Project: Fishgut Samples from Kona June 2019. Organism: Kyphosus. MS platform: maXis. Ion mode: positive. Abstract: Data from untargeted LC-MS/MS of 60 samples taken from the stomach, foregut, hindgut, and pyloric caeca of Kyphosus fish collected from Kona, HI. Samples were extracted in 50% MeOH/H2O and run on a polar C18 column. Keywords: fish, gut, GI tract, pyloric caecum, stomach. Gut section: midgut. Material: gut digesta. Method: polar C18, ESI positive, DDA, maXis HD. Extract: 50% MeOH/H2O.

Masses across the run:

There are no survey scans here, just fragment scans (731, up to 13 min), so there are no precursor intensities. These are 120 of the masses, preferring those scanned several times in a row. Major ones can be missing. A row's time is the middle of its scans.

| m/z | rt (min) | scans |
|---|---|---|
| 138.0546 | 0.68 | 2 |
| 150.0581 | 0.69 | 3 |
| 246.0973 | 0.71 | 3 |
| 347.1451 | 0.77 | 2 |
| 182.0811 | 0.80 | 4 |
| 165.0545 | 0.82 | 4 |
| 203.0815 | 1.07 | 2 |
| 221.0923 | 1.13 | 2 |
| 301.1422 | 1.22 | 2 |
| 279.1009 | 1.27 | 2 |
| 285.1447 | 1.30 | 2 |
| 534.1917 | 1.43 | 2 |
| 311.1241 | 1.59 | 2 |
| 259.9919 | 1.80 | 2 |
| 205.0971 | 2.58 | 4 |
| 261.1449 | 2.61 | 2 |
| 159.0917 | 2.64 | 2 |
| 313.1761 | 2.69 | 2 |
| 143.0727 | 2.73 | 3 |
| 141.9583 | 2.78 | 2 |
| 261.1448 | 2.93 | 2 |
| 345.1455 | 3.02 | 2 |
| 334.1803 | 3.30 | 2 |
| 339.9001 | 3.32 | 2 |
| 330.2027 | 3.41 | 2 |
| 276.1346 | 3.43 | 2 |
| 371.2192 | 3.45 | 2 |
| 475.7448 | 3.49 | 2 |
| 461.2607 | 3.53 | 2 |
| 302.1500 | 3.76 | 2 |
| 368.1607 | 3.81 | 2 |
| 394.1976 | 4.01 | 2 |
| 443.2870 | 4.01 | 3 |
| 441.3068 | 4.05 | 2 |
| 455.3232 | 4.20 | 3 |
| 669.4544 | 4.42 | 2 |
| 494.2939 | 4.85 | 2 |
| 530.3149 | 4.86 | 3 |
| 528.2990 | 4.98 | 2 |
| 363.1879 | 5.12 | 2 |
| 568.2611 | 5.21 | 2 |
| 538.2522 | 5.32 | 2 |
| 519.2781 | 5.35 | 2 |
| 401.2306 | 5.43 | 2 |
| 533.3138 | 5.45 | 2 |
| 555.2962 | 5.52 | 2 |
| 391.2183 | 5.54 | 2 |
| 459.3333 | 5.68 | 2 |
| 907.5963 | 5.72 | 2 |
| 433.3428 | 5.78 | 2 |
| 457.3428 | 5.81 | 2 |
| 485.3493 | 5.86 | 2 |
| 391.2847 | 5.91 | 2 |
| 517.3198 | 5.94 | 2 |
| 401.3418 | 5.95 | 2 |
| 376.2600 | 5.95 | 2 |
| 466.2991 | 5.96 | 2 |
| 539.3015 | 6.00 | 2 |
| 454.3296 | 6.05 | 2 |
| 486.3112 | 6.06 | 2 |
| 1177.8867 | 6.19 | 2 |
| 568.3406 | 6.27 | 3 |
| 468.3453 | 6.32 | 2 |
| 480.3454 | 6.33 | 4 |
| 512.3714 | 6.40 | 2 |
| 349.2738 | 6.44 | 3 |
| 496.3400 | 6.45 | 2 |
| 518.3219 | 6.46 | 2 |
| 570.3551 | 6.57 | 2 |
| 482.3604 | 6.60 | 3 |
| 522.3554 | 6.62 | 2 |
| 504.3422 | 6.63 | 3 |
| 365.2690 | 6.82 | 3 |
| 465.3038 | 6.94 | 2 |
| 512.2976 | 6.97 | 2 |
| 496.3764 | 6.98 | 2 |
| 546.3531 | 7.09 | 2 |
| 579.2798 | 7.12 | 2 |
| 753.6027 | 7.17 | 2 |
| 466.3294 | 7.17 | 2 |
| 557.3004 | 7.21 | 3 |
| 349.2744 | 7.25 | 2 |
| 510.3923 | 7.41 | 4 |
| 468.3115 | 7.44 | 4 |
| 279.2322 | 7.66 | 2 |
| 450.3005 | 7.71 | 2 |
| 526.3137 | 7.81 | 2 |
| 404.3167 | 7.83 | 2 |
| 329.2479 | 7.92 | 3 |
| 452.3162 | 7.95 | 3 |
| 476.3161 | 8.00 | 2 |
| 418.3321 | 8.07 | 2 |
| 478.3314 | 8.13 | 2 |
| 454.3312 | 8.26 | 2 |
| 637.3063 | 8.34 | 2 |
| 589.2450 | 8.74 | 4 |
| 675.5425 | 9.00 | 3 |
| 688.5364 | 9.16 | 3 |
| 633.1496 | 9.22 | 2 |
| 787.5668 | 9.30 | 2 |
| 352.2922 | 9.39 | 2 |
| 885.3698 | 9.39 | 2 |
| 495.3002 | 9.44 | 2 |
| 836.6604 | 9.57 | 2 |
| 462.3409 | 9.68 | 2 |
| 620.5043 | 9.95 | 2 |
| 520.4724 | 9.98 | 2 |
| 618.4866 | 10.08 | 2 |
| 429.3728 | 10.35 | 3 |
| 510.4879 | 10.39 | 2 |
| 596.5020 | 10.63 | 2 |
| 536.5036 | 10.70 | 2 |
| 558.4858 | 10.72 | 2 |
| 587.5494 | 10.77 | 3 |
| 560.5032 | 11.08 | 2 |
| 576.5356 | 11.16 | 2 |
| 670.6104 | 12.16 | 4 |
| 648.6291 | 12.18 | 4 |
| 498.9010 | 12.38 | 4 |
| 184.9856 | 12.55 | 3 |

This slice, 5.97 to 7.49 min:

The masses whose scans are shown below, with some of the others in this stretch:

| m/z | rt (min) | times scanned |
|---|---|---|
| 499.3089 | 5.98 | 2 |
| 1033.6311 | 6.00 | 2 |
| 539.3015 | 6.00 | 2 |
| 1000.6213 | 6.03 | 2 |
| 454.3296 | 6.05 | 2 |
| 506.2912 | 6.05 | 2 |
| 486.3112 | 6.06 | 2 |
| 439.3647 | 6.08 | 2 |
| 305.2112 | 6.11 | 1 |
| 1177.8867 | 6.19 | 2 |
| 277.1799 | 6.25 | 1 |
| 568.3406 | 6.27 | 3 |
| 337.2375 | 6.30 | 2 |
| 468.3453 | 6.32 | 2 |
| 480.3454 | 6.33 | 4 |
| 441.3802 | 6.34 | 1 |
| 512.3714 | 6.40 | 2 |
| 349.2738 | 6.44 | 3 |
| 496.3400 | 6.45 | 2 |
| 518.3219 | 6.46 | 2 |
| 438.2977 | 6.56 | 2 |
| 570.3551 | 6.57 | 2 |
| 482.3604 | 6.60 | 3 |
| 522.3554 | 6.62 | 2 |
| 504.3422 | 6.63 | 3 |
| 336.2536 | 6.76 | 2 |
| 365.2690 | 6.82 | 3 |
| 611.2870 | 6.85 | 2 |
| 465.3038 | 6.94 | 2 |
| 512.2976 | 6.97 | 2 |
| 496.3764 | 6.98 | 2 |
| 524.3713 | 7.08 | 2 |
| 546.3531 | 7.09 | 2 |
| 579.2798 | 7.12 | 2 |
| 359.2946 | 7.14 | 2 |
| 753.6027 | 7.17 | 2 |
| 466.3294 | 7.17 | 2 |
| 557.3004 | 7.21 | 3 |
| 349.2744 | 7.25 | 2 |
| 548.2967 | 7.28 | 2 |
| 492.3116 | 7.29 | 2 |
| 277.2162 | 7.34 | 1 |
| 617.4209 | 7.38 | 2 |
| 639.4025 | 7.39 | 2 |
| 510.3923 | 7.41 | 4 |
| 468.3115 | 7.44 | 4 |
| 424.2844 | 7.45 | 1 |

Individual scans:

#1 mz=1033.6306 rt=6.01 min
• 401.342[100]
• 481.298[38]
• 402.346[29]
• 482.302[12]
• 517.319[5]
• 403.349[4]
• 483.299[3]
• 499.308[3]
Ion formula probably C54H97O14S2+. Class: Steroids and steroid derivatives.

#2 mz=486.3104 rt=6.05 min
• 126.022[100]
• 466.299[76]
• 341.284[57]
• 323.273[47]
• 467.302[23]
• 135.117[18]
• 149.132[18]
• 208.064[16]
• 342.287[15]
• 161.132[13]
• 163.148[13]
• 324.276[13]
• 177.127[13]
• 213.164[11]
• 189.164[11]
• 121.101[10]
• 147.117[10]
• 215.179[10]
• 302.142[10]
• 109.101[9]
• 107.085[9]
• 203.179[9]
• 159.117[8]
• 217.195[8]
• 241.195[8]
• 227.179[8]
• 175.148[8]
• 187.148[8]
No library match. No formula scored well. By mass alone: 163.148 C12H19+, 161.132 C12H17+, 159.117 C12H15+, 149.132 C11H17+, 147.117 C11H15+, 135.117 C10H15+, 121.101 C9H13+, 109.101 C8H13+, 107.085 C8H11+.

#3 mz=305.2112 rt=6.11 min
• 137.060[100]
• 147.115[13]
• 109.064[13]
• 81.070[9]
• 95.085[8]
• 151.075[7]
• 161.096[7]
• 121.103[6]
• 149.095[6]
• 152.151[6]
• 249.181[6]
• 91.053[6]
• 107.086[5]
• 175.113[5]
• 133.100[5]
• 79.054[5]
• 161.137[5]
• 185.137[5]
Likely formula C19H28O3 ([M+H]+, ion C19H29O3+).
Annotated peaks:
79.054 C6H7+
81.070 C6H9+
91.053 C7H7+
95.085 C7H11+
107.086 C8H11+ (loss of C11H18O3)
109.064 C7H9O+ (loss of C12H20O2)
133.100 C10H13+ (loss of C9H16O3)
137.060 C8H9O2+ (loss of C11H20O)
149.095 C10H13O+ (loss of C9H16O2)
151.075 C9H11O2+ (loss of C10H18O)
161.096 C11H13O+ (loss of C8H16O2)
Ranked candidates for C19H28O3 [M+H]+:
[8]-Shogaol, CCCCCCCC=CC(=O)CCc1ccc(O)c(OC)c1, p=13%
none of these, p=87%

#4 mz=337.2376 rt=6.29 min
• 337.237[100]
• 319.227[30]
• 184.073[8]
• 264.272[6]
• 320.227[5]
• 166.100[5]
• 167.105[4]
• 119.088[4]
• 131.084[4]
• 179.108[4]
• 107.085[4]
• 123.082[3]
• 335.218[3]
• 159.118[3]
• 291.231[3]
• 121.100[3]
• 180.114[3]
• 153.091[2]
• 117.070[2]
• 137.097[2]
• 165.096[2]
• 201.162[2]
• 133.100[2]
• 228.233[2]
Ion formula C20H33O4+; adduct and structure open. A better scan would help confirm this.
Annotated peaks:
107.085 C8H11+
117.070 C9H9+
121.100 C9H13+
131.084 C10H11+
133.100 C10H13+
137.097 C9H13O+
153.091 C9H13O2+ (loss of C11H20O2)
159.118 C12H15+ (loss of C8H18O4)
291.231 C19H31O2+ (loss of CH2O2)
319.227 C20H31O3+ (loss of H2O)
337.237 C20H33O4+ (precursor)

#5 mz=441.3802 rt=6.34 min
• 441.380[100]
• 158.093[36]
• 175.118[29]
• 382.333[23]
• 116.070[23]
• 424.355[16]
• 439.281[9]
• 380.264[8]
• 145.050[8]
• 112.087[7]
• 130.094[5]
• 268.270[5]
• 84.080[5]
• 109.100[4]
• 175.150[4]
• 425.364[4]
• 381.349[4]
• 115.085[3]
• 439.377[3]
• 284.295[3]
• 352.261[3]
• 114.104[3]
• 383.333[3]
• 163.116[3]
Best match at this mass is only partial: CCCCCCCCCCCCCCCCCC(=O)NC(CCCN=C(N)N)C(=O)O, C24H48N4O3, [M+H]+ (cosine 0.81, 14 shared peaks). Ranked ion formulas (unconfirmed): C24H49N4O3+, score 0.96. If right, neutral C24H48N4O3, [M+H]+. Assuming C24H49N4O3+: fragment formulas: 382.333 C23H44NO3+, 284.295 C18H38NO+, 175.118 C6H15N4O2+, 158.093 C6H12N3O2+, 116.070 C5H10NO2+, 112.087 C5H10N3+, 84.080 C5H10N+.

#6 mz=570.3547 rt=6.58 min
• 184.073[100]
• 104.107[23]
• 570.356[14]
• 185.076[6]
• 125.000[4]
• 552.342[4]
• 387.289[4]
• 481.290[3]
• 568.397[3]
LPC 22:5, C30H52NO7P, [M+H]+; lysophosphatidylcholine by its class-specific fragments. The chain is known only by its carbons and double bonds.
Annotated peaks:
104.107 C5H14NO+
125.000 C2H6O4P+
184.073 C5H15NO4P+
552.342 C30H51NO6P+ (loss of H2O)
570.356 C30H53NO7P+ (precursor)

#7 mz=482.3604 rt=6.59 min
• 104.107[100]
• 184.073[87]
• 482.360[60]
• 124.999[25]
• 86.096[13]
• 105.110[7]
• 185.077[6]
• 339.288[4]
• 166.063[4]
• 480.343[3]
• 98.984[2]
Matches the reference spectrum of LPC O-16:0: C24H52NO6P, ion [M+H]+.
Annotated peaks:
86.096 C5H12N+
98.984 H4O4P+
104.107 C5H14NO+
124.999 C2H6O4P+
166.063 C5H13NO3P+
184.073 C5H15NO4P+
482.360 C24H53NO6P+ (precursor)

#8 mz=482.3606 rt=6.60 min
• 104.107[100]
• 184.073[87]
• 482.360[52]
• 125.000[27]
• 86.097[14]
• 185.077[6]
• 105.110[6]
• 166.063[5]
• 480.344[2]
C24H52NO6P, seen as [M+H]+: LPC O-16:0. Branching and the place of the chain on the backbone are not determined.
Annotated peaks:
86.097 C5H12N+
104.107 C5H14NO+
125.000 C2H6O4P+
166.063 C5H13NO3P+
184.073 C5H15NO4P+
482.360 C24H53NO6P+ (precursor)

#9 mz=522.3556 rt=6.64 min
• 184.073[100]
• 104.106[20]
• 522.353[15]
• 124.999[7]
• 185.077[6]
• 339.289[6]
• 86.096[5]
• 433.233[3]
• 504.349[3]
LPC 18:1, C26H52NO7P, [M+H]+; lysophosphatidylcholine by its class-specific fragments. The chain is known only by its carbons and double bonds.
Annotated peaks:
86.096 C5H12N+
104.106 C5H14NO+
124.999 C2H6O4P+
184.073 C5H15NO4P+
339.289 C21H39O3+ (loss of C5H14NO4P)
522.353 C26H53NO7P+ (precursor)

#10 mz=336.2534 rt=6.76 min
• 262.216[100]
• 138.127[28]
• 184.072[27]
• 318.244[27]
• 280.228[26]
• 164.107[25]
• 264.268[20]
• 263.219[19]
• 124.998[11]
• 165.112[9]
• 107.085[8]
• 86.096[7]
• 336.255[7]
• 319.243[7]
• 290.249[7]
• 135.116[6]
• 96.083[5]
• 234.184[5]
Ion formula C20H34NO3+; adduct and structure open.
Annotated peaks:
86.096 C5H12N+
107.085 C8H11+
135.116 C10H15+
138.127 C9H16N+ (loss of C11H18O3)
164.107 C10H14NO+ (loss of C10H20O2)
234.184 C15H24NO+ (loss of C5H10O2)
262.216 C17H28NO+ (loss of C3H6O2)
264.268 C18H34N+ (loss of C2O3)
280.228 C17H30NO2+ (loss of C3H4O)
290.249 C19H32NO+ (loss of CH2O2)
336.255 C20H34NO3+ (precursor)

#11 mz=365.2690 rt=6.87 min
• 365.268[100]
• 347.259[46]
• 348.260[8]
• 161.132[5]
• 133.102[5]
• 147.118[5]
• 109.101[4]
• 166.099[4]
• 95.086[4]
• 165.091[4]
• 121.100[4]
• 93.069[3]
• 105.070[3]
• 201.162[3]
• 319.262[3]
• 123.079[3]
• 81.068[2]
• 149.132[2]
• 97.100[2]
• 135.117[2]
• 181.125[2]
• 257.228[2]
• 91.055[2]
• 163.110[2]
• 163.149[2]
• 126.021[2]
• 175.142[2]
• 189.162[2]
Likely formula C22H36O4 ([M+H]+, ion C22H37O4+).
Annotated peaks:
93.069 C7H9+
95.086 C7H11+
105.070 C8H9+
109.101 C8H13+
121.100 C9H13+
135.117 C10H15+
149.132 C11H17+
161.132 C12H17+
163.149 C12H19+
165.091 C10H13O2+
319.262 C21H35O2+ (loss of CH2O2)
347.259 C22H35O3+ (loss of H2O)
365.268 C22H37O4+ (precursor)

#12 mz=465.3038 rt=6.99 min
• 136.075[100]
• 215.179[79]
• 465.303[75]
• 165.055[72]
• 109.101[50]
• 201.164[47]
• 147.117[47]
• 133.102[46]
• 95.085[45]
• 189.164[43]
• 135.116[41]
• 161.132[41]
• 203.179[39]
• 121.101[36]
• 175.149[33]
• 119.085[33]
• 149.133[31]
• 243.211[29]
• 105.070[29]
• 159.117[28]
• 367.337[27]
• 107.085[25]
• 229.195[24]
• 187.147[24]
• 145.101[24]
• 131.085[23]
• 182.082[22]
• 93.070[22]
Likely formula C27H48O6S ([M+H-2H2O]+, ion C27H45O4S+). A better scan would help confirm this.
Annotated peaks:
93.070 C7H9+
95.085 C7H11+
105.070 C8H9+
107.085 C8H11+
109.101 C8H13+
119.085 C9H11+
121.101 C9H13+
131.085 C10H11+
133.102 C10H13+
135.116 C10H15+
145.101 C11H13+
147.117 C11H15+
159.117 C12H15+
161.132 C12H17+
165.055 C9H9O3+
175.149 C13H19+
187.147 C14H19+
189.164 C14H21+
201.164 C15H21+
203.179 C15H23+
215.179 C16H23+
229.195 C17H25+
243.211 C18H27+
367.337 C27H43+ (loss of H2O4S)
465.303 C27H45O4S+ (precursor)
Ranked candidates:
CC(CCCC(C)C1CCC2C3C(O)CC4CC(O)CCC4(C)C3CCC12C)COS(=O)(=O)O as [M+H-2H2O]+ (in silico), p=8%
CC(C)=CCCC(C)C1CCC2C3CC=C4CC(OS(=O)(=O)O)CCC4(C)C3CCC12C as [M+H]+, p=6%
CC(C)C(CCC(C)C1CCC2C3C(O)CC4CC(O)CCC4(C)C3CCC12C)OS(=O)(=O)O as [M+H-2H2O]+, p=4%
none of these, p=82%

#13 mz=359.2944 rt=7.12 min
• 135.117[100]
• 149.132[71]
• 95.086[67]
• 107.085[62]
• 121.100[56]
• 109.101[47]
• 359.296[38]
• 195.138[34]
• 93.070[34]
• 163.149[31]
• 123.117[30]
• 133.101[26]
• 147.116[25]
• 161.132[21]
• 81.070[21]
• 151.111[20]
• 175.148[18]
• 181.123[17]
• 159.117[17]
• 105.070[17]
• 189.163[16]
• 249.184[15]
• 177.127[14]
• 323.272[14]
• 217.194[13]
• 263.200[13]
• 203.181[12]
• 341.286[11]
Ion formula C24H39O2+; adduct and structure open.
Annotated peaks:
81.070 C6H9+
93.070 C7H9+
95.086 C7H11+
105.070 C8H9+
107.085 C8H11+
109.101 C8H13+
121.100 C9H13+
123.117 C9H15+
133.101 C10H13+
135.117 C10H15+
147.116 C11H15+
149.132 C11H17+
151.111 C10H15O+
159.117 C12H15+
161.132 C12H17+ (loss of C12H22O2)
163.149 C12H19+ (loss of C12H20O2)
175.148 C13H19+ (loss of C11H20O2)
177.127 C12H17O+ (loss of C12H22O)
189.163 C14H21+ (loss of C10H18O2)
195.138 C12H19O2+ (loss of C12H20)
249.184 C16H25O2+ (loss of C8H14)
263.200 C17H27O2+ (loss of C7H12)
323.272 C24H35+ (loss of 2 H2O)
359.296 C24H39O2+ (precursor)

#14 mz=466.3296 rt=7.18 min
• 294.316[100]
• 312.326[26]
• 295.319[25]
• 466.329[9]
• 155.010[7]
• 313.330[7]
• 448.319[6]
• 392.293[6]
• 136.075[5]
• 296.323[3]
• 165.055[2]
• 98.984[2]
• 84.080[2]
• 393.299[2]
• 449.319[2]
Likely formula C23H48NO6P ([M+H]+, ion C23H49NO6P+). Class: Glycerophospholipids.
Annotated peaks:
136.075 C8H10NO+
155.010 C3H8O5P+
294.316 C20H40N+ (loss of C3H9O6P)
312.326 C20H42NO+ (loss of C3H7O5P)
392.293 C20H43NO4P+ (loss of C3H6O2)
448.319 C23H47NO5P+ (loss of H2O)
466.329 C23H49NO6P+ (precursor)
Ranked candidates for C23H48NO6P [M+H]+:
CCCCCCCCC=CCCCCCCCCNCCOP(=O)(O)OCC(O)CO (in silico), p=9%
none of these, p=91%

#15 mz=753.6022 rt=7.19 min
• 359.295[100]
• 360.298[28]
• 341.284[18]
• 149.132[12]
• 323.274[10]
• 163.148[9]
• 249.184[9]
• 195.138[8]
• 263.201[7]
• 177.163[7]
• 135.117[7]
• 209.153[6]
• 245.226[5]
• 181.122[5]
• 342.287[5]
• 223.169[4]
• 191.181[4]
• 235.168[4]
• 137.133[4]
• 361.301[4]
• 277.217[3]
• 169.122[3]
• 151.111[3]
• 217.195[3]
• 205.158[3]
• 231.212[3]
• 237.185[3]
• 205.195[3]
Ion formula C48H81O6+; adduct and structure open.
Annotated peaks:
135.117 C10H15+
149.132 C11H17+
163.148 C12H19+
177.163 C13H21+
181.122 C11H17O2+
195.138 C12H19O2+
209.153 C13H21O2+
223.169 C14H23O2+
235.168 C15H23O2+
245.226 C18H29+
249.184 C16H25O2+
263.201 C17H27O2+
323.274 C24H35+
341.284 C24H37O+
359.295 C24H39O2+

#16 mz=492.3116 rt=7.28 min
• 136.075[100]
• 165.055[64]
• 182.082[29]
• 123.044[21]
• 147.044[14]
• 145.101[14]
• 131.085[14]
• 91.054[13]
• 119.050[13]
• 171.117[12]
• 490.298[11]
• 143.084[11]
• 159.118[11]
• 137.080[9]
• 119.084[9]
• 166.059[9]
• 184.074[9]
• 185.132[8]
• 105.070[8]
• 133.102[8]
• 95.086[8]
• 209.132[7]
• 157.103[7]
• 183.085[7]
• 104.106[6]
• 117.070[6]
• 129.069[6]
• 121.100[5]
FA 22:6 amide of tyrosine, C31H41NO4, [M+H]+ (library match).
Annotated peaks:
91.054 C7H7+
95.086 C7H11+
105.070 C8H9+
117.070 C9H9+
119.084 C9H11+
121.100 C9H13+
123.044 C7H7O2+
131.085 C10H11+
133.102 C10H13+
136.075 C8H10NO+
143.084 C11H11+
145.101 C11H13+
147.044 C9H7O2+
165.055 C9H9O3+
171.117 C13H15+
185.132 C14H17+
209.132 C16H17+

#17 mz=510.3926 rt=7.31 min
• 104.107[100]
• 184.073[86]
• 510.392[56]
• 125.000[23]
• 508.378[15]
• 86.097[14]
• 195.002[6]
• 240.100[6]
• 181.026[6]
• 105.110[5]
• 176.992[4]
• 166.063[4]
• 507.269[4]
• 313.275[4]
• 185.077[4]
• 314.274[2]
[M+H]+ of LPC O-18:0, C26H56NO6P; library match, given at the level the spectrum supports.
Annotated peaks:
86.097 C5H12N+
104.107 C5H14NO+
125.000 C2H6O4P+
166.063 C5H13NO3P+
184.073 C5H15NO4P+
510.392 C26H57NO6P+ (precursor)

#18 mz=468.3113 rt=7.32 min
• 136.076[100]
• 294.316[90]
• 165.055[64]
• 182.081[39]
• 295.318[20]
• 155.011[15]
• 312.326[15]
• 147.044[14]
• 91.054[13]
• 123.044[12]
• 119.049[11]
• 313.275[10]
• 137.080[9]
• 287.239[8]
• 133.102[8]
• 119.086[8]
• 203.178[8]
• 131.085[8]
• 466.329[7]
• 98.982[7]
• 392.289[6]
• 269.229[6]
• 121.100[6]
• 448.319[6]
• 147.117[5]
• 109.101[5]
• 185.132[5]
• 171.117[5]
Tentatively the lipid FA 20:4 amide of tyrosine (C29H41NO4, [M+H]+).
Annotated peaks:
91.054 C7H7+
109.101 C8H13+
119.049 C8H7O+
119.086 C9H11+
123.044 C7H7O2+
131.085 C10H11+
136.076 C8H10NO+
147.044 C9H7O2+
147.117 C11H15+
165.055 C9H9O3+
171.117 C13H15+
182.081 C9H12NO3+
185.132 C14H17+

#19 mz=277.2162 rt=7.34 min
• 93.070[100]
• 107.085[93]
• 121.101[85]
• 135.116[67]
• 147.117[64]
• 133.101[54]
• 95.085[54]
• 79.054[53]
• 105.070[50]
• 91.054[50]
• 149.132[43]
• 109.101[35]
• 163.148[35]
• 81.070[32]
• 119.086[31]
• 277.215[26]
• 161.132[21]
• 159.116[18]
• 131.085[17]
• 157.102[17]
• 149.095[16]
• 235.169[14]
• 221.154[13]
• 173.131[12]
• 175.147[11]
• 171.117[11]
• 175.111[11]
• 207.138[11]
Ion formula C18H29O2+; adduct and structure open.
Annotated peaks:
79.054 C6H7+ (loss of C12H22O2)
81.070 C6H9+ (loss of C12H20O2)
91.054 C7H7+ (loss of C11H22O2)
93.070 C7H9+ (loss of C11H20O2)
95.085 C7H11+ (loss of C11H18O2)
105.070 C8H9+ (loss of C10H20O2)
107.085 C8H11+ (loss of C10H18O2)
109.101 C8H13+ (loss of C10H16O2)
119.086 C9H11+ (loss of C9H18O2)
121.101 C9H13+ (loss of C9H16O2)
131.085 C10H11+ (loss of C8H18O2)
133.101 C10H13+ (loss of C8H16O2)
135.116 C10H15+ (loss of C8H14O2)
147.117 C11H15+ (loss of C7H14O2)
149.095 C10H13O+ (loss of C8H16O)
149.132 C11H17+ (loss of C7H12O2)
159.116 C12H15+ (loss of C6H14O2)
161.132 C12H17+ (loss of C6H12O2)
163.148 C12H19+ (loss of C6H10O2)
175.111 C12H15O+ (loss of C6H14O)
175.147 C13H19+ (loss of C5H10O2)
207.138 C13H19O2+ (loss of C5H10)
221.154 C14H21O2+ (loss of C4H8)
235.169 C15H23O2+ (loss of C3H6)
277.215 C18H29O2+ (precursor)

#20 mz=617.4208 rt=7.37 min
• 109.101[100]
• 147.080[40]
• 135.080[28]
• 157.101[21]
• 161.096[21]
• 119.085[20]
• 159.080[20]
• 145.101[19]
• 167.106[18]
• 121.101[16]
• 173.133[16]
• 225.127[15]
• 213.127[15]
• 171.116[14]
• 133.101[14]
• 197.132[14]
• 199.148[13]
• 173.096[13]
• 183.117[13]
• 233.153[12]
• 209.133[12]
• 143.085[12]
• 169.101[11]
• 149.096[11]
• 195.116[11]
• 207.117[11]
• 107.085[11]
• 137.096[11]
Ion formula C40H57O5+; adduct and structure open.
Annotated peaks:
107.085 C8H11+
109.101 C8H13+
119.085 C9H11+
121.101 C9H13+
133.101 C10H13+
135.080 C9H11O+
137.096 C9H13O+
143.085 C11H11+
145.101 C11H13+
147.080 C10H11O+
149.096 C10H13O+
157.101 C12H13+
159.080 C11H11O+
161.096 C11H13O+
167.106 C10H15O2+
169.101 C13H13+
171.116 C13H15+
173.096 C12H13O+
173.133 C13H17+
183.117 C14H15+
195.116 C15H15+
197.132 C15H17+
199.148 C15H19+
207.117 C16H15+
209.133 C16H17+
213.127 C15H17O+
225.127 C16H17O+
233.153 C15H21O2+

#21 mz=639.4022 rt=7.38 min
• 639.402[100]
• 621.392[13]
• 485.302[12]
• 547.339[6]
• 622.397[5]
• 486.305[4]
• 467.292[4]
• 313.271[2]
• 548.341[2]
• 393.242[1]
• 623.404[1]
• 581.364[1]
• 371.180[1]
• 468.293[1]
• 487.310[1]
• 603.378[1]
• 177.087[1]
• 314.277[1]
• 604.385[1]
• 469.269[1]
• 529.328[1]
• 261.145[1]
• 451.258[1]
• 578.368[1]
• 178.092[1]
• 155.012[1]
Likely formula C40H56O5 ([M+Na]+, ion C40H56NaO5+).
Annotated peaks:
177.087 C9H14NaO2+
261.145 C14H22NaO3+
393.242 C26H33O3+
451.258 C30H36NaO2+ (loss of C10H20O3)
467.292 C31H40NaO2+ (loss of C9H16O3)
469.269 C30H38NaO3+ (loss of C10H18O2)
485.302 C31H42NaO3+ (loss of C9H14O2)
621.392 C40H54NaO4+ (loss of H2O)
639.402 C40H56NaO5+ (precursor)
Ranked candidates for C40H56O5 [M+Na]+:
Fucoxanthinol, CC(C=C=C1C(C)(C)CC(O)CC1(C)O)=CC=CC(C)=CC=CC=C(C)C=CC=C(C)C(=O)CC12OC1(C)CC(O)CC2(C)C, p=29%
Allenicmytiloxanthin, CC(C=C=C1C(C)(C)CC(O)CC1(C)O)=CC=CC(C)=CC=CC=C(C)C=CC=C(C)C(O)=CC(=O)C1(C)CC(O)CC1(C)C, p=3%
none of these, p=68%

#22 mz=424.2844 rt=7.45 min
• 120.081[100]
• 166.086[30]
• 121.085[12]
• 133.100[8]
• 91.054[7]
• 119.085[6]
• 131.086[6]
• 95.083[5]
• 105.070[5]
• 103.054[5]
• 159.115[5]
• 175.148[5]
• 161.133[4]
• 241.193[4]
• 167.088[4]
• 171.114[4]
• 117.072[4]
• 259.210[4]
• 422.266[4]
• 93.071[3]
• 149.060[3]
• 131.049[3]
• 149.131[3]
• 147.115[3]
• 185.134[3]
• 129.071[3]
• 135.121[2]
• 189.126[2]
Likely formula C27H37NO3 ([M+H]+, ion C27H38NO3+).
Annotated peaks:
91.054 C7H7+
103.054 C8H7+
105.070 C8H9+
119.085 C9H11+
120.081 C8H10N+
131.086 C10H11+
161.133 C12H17+
166.086 C9H12NO2+
175.148 C13H19+

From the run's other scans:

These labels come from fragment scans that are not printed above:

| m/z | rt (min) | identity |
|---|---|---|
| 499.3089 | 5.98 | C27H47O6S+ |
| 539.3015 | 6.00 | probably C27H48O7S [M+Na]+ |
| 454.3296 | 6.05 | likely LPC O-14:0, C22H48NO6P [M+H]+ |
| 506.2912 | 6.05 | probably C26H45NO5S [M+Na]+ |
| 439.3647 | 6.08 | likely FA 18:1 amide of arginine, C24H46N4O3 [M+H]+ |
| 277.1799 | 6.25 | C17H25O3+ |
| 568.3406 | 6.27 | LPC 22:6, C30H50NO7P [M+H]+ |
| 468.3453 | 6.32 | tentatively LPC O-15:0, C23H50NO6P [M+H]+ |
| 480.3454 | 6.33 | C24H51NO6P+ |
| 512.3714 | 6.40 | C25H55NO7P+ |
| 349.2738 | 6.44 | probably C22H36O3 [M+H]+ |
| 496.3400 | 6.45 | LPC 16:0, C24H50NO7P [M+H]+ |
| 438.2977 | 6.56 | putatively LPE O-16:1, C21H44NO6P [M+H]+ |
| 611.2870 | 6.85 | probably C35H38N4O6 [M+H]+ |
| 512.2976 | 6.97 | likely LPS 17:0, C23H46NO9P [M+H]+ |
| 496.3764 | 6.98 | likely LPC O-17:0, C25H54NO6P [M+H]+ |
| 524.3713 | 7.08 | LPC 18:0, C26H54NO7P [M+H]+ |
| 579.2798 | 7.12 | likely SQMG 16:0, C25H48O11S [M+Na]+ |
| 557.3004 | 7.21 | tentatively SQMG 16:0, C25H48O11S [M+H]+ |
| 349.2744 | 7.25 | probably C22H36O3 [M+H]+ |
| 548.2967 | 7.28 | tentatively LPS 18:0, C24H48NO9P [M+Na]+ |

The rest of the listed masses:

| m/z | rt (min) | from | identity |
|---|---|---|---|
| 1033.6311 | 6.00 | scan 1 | tentatively C54H97O14S2+ |
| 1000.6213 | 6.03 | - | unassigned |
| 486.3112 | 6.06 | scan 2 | unassigned |
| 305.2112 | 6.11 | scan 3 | probably C19H28O3 [M+H]+ |
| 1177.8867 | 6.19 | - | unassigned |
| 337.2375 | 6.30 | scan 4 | probably C20H33O4+ |
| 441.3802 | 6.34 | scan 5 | unassigned |
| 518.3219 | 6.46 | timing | probably [M+Na]+ of the molecule that gives 496.3400 (LPC 16:0) |
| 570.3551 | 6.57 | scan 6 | LPC 22:5, C30H52NO7P [M+H]+ |
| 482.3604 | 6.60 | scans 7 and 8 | putatively LPC O-16:0, C24H52NO6P [M+H]+ |
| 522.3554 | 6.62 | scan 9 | LPC 18:1, C26H52NO7P [M+H]+ |
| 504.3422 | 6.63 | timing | probably [M+Na]+ of the molecule that gives 482.3604 (putatively LPC O-16:0) |
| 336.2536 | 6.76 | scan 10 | C20H34NO3+ |
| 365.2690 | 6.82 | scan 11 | probably C22H36O4 [M+H]+ |
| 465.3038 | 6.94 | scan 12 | probably C27H48O6S [M+H-2H2O]+ |
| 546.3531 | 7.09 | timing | probably [M+Na]+ of the molecule that gives 524.3713 (LPC 18:0) |
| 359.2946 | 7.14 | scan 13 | C24H39O2+ |
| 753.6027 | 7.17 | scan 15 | C48H81O6+ |
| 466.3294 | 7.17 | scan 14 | probably C23H48NO6P [M+H]+ |
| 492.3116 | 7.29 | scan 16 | putatively FA 22:6 amide of tyrosine, C31H41NO4 [M+H]+ |
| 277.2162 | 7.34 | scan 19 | C18H29O2+ |
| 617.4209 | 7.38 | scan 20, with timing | probably [M+H]+ of the molecule that gives 639.4025 (C40H56O5) |
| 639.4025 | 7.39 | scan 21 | probably C40H56O5 [M+Na]+ |
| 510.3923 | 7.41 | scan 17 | putatively LPC O-18:0, C26H56NO6P [M+H]+ |
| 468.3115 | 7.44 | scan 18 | tentatively FA 20:4 amide of tyrosine, C29H41NO4 [M+H]+ |
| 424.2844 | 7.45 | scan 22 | probably C27H37NO3 [M+H]+ |

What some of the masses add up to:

- At 6.45 min, 2 masses probably come from one molecule, LPC 16:0 (C24H50NO7P): 496.3400 [M+H]+ and 518.3219 [M+Na]+.
- At 6.60 min, 2 masses probably come from one molecule, putatively LPC O-16:0 (C24H52NO6P): 482.3604 [M+H]+ and 504.3422 [M+Na]+.
- At 7.08 min, 2 masses probably come from one molecule, LPC 18:0 (C26H54NO7P): 524.3713 [M+H]+ and 546.3531 [M+Na]+.
- At 7.39 min, 2 masses probably come from one molecule, C40H56O5: 639.4025 [M+Na]+ and 617.4209 [M+H]+.